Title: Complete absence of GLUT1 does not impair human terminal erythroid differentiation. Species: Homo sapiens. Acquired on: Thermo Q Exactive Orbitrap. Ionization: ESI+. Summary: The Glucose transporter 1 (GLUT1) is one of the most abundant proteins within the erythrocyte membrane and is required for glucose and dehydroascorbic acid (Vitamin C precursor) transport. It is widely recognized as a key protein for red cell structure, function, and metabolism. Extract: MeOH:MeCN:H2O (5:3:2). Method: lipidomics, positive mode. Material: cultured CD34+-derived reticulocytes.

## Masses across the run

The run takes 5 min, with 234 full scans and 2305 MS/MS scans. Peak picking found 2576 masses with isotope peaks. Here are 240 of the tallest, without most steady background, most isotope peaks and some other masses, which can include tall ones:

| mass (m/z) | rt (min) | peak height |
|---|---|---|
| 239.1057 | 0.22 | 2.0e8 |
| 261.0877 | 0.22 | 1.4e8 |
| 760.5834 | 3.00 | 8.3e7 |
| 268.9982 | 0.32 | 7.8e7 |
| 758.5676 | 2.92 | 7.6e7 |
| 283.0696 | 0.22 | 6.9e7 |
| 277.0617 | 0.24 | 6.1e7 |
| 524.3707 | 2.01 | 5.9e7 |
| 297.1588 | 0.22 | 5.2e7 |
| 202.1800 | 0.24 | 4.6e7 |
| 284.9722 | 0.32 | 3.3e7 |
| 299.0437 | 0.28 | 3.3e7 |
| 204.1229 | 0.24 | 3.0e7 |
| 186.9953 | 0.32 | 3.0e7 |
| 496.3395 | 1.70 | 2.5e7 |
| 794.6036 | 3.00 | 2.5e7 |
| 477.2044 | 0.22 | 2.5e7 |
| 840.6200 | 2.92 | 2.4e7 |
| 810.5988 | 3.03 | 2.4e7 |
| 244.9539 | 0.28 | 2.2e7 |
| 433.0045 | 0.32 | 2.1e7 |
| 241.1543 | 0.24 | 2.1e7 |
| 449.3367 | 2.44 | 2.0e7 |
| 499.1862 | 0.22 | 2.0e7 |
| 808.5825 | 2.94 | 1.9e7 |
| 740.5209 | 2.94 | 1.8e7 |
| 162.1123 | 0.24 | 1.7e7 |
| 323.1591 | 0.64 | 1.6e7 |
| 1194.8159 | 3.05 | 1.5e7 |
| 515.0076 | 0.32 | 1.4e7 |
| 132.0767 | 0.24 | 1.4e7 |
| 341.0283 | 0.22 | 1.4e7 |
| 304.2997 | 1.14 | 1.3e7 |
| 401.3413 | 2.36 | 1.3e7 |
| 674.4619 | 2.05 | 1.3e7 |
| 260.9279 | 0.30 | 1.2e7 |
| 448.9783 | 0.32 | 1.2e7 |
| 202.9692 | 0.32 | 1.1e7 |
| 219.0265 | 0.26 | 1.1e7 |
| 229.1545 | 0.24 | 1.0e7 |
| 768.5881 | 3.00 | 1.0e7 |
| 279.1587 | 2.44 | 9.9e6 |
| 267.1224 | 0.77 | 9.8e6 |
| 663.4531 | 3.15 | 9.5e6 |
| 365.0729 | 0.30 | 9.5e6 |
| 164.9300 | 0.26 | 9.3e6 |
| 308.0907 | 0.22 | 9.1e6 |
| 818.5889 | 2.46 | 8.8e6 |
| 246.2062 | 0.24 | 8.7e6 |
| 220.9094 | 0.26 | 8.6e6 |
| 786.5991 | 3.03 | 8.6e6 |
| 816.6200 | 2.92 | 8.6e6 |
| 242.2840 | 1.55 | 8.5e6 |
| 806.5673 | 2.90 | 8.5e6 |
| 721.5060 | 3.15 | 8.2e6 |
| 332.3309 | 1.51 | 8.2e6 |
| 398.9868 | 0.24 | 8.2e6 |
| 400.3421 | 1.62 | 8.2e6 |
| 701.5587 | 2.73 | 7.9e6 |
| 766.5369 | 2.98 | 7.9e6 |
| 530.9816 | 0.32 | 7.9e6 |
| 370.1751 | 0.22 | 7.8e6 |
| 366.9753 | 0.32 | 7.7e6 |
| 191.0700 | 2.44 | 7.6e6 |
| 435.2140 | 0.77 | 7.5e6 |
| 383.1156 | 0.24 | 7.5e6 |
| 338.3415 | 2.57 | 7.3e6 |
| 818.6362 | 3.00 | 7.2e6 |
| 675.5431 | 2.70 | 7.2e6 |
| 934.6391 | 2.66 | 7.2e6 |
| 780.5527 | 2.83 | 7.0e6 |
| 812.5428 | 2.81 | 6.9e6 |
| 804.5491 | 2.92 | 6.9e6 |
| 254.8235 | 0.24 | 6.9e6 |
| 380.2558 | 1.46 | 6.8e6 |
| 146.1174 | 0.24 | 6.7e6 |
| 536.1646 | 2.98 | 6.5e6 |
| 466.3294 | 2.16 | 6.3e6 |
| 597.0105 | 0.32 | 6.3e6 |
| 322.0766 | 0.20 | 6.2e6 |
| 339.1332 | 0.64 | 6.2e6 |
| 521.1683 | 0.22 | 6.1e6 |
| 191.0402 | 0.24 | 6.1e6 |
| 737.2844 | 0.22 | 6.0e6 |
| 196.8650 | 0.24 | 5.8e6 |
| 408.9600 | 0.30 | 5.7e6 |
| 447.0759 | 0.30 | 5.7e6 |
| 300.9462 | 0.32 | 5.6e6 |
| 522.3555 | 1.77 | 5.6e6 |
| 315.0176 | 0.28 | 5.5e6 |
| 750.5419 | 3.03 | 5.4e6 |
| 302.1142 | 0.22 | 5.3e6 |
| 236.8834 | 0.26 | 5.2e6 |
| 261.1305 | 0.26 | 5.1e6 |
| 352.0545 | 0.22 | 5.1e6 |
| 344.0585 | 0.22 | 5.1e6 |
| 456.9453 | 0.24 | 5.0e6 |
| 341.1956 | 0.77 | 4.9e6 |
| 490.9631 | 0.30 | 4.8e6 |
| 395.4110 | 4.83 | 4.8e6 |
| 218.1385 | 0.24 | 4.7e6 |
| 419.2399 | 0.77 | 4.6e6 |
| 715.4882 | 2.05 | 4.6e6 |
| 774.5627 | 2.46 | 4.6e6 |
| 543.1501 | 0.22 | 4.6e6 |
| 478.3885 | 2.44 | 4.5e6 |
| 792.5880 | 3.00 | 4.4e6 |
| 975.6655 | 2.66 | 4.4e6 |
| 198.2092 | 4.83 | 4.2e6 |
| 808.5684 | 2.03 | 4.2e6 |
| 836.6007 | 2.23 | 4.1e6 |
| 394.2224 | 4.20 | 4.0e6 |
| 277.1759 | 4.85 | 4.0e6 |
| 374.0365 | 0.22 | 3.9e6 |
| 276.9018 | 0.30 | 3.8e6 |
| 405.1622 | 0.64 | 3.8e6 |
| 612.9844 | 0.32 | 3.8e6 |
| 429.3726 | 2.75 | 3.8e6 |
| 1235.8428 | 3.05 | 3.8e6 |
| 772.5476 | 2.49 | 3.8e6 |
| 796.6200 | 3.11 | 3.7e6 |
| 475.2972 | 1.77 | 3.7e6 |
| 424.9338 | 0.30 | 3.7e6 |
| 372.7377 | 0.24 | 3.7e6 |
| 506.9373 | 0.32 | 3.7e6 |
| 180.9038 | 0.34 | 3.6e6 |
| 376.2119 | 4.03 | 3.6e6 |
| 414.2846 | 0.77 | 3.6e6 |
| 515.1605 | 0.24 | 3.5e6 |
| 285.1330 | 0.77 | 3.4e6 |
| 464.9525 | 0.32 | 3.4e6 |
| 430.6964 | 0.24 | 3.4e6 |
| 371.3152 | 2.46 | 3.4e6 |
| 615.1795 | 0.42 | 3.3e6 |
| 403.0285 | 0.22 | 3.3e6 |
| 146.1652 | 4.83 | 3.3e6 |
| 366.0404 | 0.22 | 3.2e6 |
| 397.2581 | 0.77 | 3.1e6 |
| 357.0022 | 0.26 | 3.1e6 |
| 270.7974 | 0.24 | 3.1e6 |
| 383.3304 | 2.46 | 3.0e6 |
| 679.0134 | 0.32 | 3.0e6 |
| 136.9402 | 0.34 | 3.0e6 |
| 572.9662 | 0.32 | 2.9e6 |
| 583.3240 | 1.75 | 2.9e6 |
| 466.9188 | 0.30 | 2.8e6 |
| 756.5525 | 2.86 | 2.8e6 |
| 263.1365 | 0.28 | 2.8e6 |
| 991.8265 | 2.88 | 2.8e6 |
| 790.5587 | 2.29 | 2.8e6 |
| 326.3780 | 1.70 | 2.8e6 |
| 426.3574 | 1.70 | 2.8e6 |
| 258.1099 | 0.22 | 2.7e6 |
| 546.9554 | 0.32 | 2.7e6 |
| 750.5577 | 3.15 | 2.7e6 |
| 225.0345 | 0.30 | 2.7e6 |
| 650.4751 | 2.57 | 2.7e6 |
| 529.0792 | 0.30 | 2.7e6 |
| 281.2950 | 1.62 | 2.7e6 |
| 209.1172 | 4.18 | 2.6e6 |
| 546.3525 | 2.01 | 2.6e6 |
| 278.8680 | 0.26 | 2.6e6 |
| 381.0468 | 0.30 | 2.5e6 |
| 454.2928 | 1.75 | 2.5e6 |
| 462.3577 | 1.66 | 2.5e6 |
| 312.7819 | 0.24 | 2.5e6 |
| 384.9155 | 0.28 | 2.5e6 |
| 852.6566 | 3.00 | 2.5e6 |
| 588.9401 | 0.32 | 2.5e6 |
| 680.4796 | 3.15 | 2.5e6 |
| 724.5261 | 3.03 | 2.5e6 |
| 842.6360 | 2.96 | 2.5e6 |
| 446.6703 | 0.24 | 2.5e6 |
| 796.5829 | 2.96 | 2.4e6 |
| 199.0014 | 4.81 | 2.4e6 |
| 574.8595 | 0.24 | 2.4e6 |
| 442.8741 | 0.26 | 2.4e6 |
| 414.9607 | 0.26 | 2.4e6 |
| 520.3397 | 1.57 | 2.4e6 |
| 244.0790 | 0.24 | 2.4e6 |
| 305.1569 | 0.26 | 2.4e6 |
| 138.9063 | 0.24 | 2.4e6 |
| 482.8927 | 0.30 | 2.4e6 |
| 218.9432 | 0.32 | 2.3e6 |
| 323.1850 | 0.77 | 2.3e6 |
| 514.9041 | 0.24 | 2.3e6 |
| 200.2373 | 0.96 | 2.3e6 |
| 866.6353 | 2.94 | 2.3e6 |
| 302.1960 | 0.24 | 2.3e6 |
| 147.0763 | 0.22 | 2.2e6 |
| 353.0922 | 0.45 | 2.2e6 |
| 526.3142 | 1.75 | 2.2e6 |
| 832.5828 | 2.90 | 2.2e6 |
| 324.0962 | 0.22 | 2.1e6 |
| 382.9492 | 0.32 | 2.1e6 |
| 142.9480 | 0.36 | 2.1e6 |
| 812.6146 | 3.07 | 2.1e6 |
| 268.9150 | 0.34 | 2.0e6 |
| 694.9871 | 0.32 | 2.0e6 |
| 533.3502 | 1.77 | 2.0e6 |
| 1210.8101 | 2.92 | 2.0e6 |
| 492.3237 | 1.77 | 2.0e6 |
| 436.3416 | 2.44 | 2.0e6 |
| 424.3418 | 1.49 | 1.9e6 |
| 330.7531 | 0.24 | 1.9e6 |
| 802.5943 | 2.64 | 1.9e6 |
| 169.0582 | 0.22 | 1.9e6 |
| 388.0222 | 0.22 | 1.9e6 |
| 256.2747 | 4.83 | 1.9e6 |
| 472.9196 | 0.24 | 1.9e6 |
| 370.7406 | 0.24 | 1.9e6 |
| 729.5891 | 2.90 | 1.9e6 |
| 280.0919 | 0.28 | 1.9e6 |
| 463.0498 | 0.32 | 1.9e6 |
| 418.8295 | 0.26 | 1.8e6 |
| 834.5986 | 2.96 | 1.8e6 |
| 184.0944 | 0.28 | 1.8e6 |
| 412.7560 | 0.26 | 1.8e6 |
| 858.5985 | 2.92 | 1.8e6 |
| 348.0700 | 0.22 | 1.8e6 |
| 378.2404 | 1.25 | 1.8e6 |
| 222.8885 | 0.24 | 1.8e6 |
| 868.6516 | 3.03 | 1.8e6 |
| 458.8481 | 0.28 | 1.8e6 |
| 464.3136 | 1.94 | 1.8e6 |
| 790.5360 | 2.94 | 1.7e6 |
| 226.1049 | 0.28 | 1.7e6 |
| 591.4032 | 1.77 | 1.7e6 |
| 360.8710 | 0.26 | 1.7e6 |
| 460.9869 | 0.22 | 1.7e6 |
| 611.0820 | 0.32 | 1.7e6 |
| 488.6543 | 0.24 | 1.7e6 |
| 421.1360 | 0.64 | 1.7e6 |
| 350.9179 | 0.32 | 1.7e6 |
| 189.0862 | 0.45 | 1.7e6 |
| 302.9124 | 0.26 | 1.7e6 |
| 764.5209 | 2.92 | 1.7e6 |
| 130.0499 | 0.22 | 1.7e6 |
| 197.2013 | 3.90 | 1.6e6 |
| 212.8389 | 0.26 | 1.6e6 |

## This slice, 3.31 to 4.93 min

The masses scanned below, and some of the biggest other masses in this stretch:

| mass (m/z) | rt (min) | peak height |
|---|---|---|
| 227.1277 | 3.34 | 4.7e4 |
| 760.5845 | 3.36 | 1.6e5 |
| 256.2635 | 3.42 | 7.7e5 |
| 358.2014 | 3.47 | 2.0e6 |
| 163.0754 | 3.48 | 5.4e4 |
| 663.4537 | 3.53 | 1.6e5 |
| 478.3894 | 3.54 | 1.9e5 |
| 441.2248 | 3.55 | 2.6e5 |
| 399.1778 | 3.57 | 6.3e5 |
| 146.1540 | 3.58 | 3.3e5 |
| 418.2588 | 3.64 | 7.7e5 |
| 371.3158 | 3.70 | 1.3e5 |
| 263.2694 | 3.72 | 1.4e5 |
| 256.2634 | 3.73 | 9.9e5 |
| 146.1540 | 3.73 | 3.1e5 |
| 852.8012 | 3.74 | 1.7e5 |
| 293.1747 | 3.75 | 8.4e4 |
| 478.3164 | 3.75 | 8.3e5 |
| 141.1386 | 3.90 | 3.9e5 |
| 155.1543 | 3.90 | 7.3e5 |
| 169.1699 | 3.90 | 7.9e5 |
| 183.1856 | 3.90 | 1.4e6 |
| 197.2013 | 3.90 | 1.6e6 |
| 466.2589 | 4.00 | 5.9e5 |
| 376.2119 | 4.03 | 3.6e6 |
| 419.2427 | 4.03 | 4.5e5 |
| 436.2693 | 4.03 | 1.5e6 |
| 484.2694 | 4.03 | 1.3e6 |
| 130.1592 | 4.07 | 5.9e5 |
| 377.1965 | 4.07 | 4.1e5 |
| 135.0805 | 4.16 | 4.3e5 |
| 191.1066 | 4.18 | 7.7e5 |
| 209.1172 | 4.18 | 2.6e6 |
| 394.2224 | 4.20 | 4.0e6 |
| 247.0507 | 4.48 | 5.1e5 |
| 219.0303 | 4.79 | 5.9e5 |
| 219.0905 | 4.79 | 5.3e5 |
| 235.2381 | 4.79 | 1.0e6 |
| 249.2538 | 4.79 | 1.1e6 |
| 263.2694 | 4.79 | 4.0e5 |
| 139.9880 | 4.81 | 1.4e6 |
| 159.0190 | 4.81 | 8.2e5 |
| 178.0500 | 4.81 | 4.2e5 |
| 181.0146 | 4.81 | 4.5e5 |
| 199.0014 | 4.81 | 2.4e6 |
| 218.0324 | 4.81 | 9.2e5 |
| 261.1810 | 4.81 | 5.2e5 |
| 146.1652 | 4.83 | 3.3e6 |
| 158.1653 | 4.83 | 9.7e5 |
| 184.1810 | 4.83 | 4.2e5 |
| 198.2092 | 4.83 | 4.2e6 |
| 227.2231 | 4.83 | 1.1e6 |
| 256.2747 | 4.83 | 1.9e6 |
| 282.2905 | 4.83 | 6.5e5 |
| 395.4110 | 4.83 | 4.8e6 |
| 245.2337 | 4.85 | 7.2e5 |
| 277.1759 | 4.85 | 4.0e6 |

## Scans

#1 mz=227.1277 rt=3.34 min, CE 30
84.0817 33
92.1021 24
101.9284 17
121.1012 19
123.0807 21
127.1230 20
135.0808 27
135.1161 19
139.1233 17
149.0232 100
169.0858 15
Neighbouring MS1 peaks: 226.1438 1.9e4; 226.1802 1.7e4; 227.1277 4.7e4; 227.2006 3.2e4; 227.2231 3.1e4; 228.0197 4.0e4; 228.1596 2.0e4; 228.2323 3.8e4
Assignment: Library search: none. Formula: undetermined. The spectrum may be mixed.

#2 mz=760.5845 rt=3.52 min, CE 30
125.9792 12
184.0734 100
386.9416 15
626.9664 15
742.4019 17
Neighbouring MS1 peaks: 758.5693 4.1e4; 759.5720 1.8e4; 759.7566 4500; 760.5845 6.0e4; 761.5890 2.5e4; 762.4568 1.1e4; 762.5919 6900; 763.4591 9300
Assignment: Lipid: PC 34:1 (C42H82NO8P, [M+H]+).
Assigned peaks: 184.0734 = C5H15NO4P+

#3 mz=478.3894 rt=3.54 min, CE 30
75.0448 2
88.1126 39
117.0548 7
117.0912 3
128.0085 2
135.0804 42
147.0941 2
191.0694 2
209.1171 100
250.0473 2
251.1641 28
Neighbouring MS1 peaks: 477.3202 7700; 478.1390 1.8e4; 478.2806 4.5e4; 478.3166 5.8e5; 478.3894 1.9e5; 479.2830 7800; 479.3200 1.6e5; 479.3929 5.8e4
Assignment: Tentative composition C29H52NO4+. Estimated probability 0.62. The spectrum may be mixed.
Assigned peaks: 251.1641 = C15H23O3+; 209.1171 = C12H17O3+; 135.0804 = C9H11O+; 117.0548 = C5H9O3+; 88.1126 = C5H14N+

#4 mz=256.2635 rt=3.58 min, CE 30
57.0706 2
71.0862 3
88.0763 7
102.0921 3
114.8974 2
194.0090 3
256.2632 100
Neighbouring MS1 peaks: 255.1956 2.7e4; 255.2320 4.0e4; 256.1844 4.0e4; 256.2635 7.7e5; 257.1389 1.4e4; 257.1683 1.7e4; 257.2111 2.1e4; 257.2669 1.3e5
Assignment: Likely formula C16H33NO ([M+H]+, ion C16H34NO+). Estimated probability 0.97. Likely class: Fatty Acyls.
Assigned peaks: 256.2632 = C16H34NO+ (precursor); 102.0921 = C5H12NO+ (loss of C11H22); 88.0763 = C4H10NO+ (loss of C12H24); 71.0862 = C5H11+ (loss of C11H23NO); 57.0706 = C4H9+ (loss of C12H25NO)

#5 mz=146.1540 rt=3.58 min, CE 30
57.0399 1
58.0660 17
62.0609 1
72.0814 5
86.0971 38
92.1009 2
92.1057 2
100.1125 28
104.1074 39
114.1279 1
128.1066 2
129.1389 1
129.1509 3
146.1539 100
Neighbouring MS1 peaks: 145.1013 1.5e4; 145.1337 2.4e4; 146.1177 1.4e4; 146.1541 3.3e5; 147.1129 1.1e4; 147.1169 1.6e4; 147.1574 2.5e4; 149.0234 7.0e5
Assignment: Likely formula C8H19NO ([M+H]+, ion C8H20NO+). Estimated probability 0.90. Likely class: Organonitrogen compounds.
Assigned peaks: 146.1539 = C8H20NO+ (precursor); 104.1074 = C5H14NO+ (loss of C3H6); 100.1125 = C6H14N+ (loss of C2H6O); 86.0971 = C5H12N+ (loss of C3H8O); 72.0814 = C4H10N+ (loss of C4H10O); 58.0660 = C3H8N+ (loss of C5H12O)
Ranked candidates for C8H19NO [M+H]+: N-ethyl-N-propylpropan-1-amine oxide, CCC[N+]([O-])(CC)CCC 0.31; CCCC[N+](C)([O-])CCC (in silico) 0.06; other 0.63

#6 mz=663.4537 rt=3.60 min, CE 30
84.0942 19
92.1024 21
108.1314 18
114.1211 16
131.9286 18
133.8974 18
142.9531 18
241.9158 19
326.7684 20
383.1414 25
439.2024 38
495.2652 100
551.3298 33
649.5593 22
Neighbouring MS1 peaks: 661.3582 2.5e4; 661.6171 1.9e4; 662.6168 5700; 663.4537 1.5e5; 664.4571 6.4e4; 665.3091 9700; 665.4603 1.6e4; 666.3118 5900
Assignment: The ion is C42H64O4P+. Estimated probability 0.98.
Assigned peaks: 551.3298 = C34H48O4P+ (loss of C8H16); 495.2652 = C30H40O4P+ (loss of C12H24); 383.1414 = C22H24O4P+; 142.9531 = C4O4P+
Ranked candidates for C42H63O4P [M+H]+: Tris(2,4-di-tert-butylphenyl)phosphate, CC(C)(C)c1ccc(OP(=O)(Oc2ccc(C(C)(C)C)cc2C(C)(C)C)Oc2ccc(C(C)(C)C)cc2C(C)(C)C)c(C(C)(C)C)c1 0.16; other 0.84

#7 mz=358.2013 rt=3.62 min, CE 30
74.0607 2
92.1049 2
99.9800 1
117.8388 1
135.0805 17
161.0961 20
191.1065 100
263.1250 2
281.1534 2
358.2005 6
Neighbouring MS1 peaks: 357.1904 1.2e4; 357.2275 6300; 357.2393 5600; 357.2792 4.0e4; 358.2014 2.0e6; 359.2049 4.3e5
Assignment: The ion is C21H28NO4+. Estimated probability 1.00. Likely class: Benzene and substituted derivatives.
Assigned peaks: 358.2005 = C21H28NO4+ (precursor); 191.1065 = C12H15O2+ (loss of C9H13NO2); 161.0961 = C11H13O+ (loss of C10H15NO3); 135.0805 = C9H11O+

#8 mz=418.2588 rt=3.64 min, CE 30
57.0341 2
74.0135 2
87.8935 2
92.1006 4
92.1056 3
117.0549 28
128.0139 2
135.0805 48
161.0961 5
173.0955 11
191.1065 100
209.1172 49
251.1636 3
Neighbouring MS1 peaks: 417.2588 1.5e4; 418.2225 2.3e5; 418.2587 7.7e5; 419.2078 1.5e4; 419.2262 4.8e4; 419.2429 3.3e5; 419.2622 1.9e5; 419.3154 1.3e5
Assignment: Likely formula C24H32O5 ([M+NH4]+, ion C24H36NO5+). Estimated probability 0.99. Likely class: Benzene and substituted derivatives.
Assigned peaks: 209.1172 = C12H17O3+; 191.1065 = C12H15O2+; 161.0961 = C11H13O+; 135.0805 = C9H11O+; 117.0549 = C5H9O3+
Ranked candidates for C24H32O5 [M+NH4]+: CCCOCC(O)COc1ccc(C(C)(C)c2ccc(OCC3CO3)cc2)cc1 0.27; CC(C)OCC(O)COc1ccc(C(C)(C)c2ccc(OCC3CO3)cc2)cc1 (in silico) 0.16; other 0.57

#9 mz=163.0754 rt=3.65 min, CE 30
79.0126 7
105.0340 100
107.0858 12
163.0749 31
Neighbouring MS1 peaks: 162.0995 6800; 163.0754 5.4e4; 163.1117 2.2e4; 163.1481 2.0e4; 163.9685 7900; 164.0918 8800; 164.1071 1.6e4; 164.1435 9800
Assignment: The ion is C10H11O2+. Estimated probability 0.96.
Assigned peaks: 163.0749 = C10H11O2+ (precursor); 107.0858 = C8H11+ (loss of C2O2); 105.0340 = C7H5O+ (loss of C3H6O)
Ranked candidates for C10H10O2 [M+H]+: 1-hexa-1,3,5-triynoxybutan-2-ol, C#CC#CC#COCC(O)CC 0.26; Allyl benzoate, C=CCOC(=O)c1ccccc1 0.13; 1-(7-methoxycyclohepta-1,3,4,6-tetraen-1-yl)ethanone, COC1=CC=C=CC=C1C(C)=O 0.12; other 0.49

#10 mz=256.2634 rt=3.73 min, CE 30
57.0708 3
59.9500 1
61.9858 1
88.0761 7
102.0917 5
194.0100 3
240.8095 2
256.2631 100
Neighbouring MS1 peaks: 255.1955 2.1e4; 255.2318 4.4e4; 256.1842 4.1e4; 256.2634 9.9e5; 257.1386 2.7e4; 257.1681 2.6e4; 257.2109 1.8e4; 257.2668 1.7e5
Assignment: Likely formula C16H33NO ([M+H]+, ion C16H34NO+). Estimated probability 0.94.
Assigned peaks: 256.2631 = C16H34NO+ (precursor); 102.0917 = C5H12NO+ (loss of C11H22); 88.0761 = C4H10NO+ (loss of C12H24); 57.0708 = C4H9+ (loss of C12H25NO)
Ranked candidates for C16H33NO [M+H]+: Palmitamide, CCCCCCCCCCCCCCCC(N)=O 0.21; 4-Dodecylmorpholine, CCCCCCCCCCCCN1CCOCC1 0.04; other 0.75

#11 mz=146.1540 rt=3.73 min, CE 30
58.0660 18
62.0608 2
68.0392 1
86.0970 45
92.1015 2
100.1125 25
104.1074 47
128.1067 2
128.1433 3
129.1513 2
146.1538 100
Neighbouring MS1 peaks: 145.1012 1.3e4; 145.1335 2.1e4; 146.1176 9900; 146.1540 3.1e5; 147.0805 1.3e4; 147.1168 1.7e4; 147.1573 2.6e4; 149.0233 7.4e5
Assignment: Likely formula C8H19NO ([M+H]+, ion C8H20NO+). Estimated probability 0.90. Likely class: Organonitrogen compounds.
Assigned peaks: 146.1538 = C8H20NO+ (precursor); 128.1433 = C8H18N+ (loss of H2O); 104.1074 = C5H14NO+ (loss of C3H6); 100.1125 = C6H14N+ (loss of C2H6O); 86.0970 = C5H12N+ (loss of C3H8O); 62.0608 = C2H8NO+ (loss of C6H12); 58.0660 = C3H8N+ (loss of C5H12O)
Ranked candidates for C8H19NO [M+H]+: N-ethyl-N-propylpropan-1-amine oxide, CCC[N+]([O-])(CC)CCC 0.31; CCCC[N+](C)([O-])CCC (in silico) 0.06; other 0.63

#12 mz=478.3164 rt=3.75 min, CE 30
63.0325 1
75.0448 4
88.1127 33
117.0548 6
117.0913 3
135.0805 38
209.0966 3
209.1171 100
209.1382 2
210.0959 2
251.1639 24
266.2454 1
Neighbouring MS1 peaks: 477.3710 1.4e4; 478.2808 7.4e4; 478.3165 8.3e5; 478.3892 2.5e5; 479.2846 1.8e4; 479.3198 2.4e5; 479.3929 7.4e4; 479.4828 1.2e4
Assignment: Tentative composition C27H44NO6+. Estimated probability 0.81. Likely class: Benzene and substituted derivatives.
Assigned peaks: 251.1639 = C15H23O3+; 209.1171 = C12H17O3+; 135.0805 = C9H11O+; 117.0548 = C5H9O3+; 75.0448 = C3H7O2+

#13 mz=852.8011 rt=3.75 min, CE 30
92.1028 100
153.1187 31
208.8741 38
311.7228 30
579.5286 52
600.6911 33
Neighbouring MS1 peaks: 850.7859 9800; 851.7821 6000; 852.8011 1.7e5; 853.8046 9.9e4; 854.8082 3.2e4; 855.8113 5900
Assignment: Tentative composition C53H106NO6+. Some main peaks are unassigned, so the spectrum may be mixed.

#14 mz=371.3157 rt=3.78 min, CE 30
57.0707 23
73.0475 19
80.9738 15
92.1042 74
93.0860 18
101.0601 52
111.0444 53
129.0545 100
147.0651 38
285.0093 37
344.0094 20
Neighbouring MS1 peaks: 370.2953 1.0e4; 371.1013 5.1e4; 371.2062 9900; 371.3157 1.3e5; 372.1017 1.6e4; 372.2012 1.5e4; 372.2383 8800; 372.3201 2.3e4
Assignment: Likely Di(2-ethylhexyl) adipate, CCCCC(CC)COC(=O)CCCCC(=O)OCC(CC)CCCC (C22H42O4, [M+H]+). Estimated probability 0.71. Likely class: Fatty Acyls.
Assigned peaks: 147.0651 = C6H11O4+; 129.0545 = C6H9O3+; 111.0444 = C6H7O2+; 101.0601 = C5H9O2+; 57.0707 = C4H9+ (*CCCC)
Ranked candidates for C22H42O4 [M+H]+: Di(2-ethylhexyl) adipate, CCCCC(CC)COC(=O)CCCCC(=O)OCC(CC)CCCC 0.71; Dioctyl adipate, CCCCCCCCOC(=O)CCCCC(=O)OCCCCCCCC 0.07; other 0.22

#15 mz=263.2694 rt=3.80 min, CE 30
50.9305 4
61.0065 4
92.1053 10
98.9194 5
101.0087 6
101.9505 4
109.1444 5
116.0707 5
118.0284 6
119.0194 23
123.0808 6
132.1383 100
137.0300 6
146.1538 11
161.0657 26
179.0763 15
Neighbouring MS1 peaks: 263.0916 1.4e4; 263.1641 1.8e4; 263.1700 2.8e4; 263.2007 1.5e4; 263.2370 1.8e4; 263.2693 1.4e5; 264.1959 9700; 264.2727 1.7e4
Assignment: Tentative composition C14H35N2O2+. Estimated probability 0.64.
Assigned peaks: 146.1538 = C8H20NO+ (loss of C6H15NO); 132.1383 = C7H18NO+ (loss of C7H17NO)

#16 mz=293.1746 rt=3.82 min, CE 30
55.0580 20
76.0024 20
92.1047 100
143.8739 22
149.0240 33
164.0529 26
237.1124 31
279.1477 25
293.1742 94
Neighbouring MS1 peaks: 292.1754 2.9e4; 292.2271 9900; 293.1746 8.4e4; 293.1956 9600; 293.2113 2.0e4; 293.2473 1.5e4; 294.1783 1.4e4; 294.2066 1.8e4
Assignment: Tentative composition C17H25O4+. This scan alone may not settle the call. Some main peaks are unassigned, so the spectrum may be mixed.

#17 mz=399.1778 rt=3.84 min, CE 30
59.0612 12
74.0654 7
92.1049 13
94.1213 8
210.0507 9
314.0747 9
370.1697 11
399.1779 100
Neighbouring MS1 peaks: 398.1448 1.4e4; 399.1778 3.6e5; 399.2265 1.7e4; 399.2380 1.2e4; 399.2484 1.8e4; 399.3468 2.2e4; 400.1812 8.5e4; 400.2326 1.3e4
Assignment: The ion is C21H28NaO6+. This ion alone may not settle the call.

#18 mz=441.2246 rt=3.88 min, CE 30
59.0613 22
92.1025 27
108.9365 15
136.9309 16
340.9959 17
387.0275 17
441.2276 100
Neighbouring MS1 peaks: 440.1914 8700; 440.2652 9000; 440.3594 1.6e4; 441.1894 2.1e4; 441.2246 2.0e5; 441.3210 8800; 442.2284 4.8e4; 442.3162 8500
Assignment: The ion is C24H34NaO6+. This ion alone may not settle the call. Some main peaks are unassigned, so the spectrum may be mixed.

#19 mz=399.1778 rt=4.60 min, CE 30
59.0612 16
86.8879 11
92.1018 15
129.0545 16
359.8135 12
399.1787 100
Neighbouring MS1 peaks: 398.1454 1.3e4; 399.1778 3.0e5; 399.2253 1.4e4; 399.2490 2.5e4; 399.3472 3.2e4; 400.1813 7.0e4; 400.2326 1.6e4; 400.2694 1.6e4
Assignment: The ion is C21H28NaO6+. This ion alone may not settle the call.

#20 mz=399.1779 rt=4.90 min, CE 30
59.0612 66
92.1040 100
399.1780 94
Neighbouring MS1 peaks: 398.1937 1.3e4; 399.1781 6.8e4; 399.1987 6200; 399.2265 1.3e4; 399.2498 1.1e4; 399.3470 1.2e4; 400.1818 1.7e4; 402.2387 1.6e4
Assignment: The ion is C21H28NaO6+. This ion alone may not settle the call. Some main peaks are unassigned, so the spectrum may be mixed.

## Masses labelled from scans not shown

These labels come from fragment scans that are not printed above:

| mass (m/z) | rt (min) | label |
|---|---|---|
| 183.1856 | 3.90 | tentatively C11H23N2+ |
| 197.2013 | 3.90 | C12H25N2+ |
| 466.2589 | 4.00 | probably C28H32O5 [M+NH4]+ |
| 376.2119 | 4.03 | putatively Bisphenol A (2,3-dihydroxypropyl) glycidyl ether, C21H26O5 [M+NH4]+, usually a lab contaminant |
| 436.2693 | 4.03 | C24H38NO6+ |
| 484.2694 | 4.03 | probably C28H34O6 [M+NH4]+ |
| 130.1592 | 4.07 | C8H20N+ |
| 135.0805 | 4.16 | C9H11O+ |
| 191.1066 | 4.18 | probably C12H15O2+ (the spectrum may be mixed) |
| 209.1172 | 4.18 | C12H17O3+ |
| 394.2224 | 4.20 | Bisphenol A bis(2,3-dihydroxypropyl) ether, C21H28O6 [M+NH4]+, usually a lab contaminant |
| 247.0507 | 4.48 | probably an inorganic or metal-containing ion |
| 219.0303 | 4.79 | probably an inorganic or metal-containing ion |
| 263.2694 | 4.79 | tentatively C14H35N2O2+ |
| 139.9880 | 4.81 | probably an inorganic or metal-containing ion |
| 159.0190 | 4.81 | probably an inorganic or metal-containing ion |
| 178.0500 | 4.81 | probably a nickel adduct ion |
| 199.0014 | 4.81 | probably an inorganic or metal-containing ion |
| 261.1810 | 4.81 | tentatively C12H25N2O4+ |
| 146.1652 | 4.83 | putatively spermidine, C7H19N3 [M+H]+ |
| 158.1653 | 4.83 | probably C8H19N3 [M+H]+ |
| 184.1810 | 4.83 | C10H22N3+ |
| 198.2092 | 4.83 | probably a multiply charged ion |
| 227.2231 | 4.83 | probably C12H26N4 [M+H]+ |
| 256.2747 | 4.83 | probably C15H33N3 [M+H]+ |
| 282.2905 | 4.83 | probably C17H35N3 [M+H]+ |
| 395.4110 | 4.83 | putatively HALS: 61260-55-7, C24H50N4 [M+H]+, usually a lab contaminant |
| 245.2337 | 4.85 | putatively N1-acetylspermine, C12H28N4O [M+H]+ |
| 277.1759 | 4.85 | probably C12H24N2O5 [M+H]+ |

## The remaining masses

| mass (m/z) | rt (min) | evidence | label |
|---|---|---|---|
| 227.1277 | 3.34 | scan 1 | not assigned |
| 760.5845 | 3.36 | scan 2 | PC 34:1, C42H82NO8P [M+H]+ |
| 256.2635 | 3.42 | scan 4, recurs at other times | probably C16H33NO [M+H]+ (perhaps background, or a peak's tail) |
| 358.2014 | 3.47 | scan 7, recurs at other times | C21H28NO4+ (perhaps background, or a peak's tail) |
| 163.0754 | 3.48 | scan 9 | C10H11O2+ |
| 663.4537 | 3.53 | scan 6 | C42H64O4P+ |
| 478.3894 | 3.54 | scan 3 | tentatively C29H52NO4+ (the spectrum may be mixed) |
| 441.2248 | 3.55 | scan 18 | probably C24H34NaO6+ (the spectrum may be mixed) |
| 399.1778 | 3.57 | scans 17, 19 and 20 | probably C21H28NaO6+ |
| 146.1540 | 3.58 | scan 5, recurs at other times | probably C8H19NO [M+H]+ (perhaps background, or a peak's tail) |
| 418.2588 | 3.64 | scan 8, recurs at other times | probably C24H32O5 [M+NH4]+ (perhaps background, or a peak's tail) |
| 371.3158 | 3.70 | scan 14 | likely Di(2-ethylhexyl) adipate, C22H42O4 [M+H]+, usually a lab contaminant |
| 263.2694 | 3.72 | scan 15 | tentatively C14H35N2O2+ |
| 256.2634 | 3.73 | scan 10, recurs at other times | probably C16H33NO [M+H]+ (perhaps background, or a peak's tail) |
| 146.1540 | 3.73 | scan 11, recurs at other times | probably C8H19NO [M+H]+ (perhaps background, or a peak's tail) |
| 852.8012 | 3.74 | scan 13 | tentatively C53H106NO6+ (the spectrum may be mixed) |
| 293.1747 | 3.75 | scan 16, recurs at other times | tentatively C17H25O4+ (the spectrum may be mixed) (perhaps background, or a peak's tail) |
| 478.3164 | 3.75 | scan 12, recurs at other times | tentatively C27H44NO6+ (perhaps background, or a peak's tail) |
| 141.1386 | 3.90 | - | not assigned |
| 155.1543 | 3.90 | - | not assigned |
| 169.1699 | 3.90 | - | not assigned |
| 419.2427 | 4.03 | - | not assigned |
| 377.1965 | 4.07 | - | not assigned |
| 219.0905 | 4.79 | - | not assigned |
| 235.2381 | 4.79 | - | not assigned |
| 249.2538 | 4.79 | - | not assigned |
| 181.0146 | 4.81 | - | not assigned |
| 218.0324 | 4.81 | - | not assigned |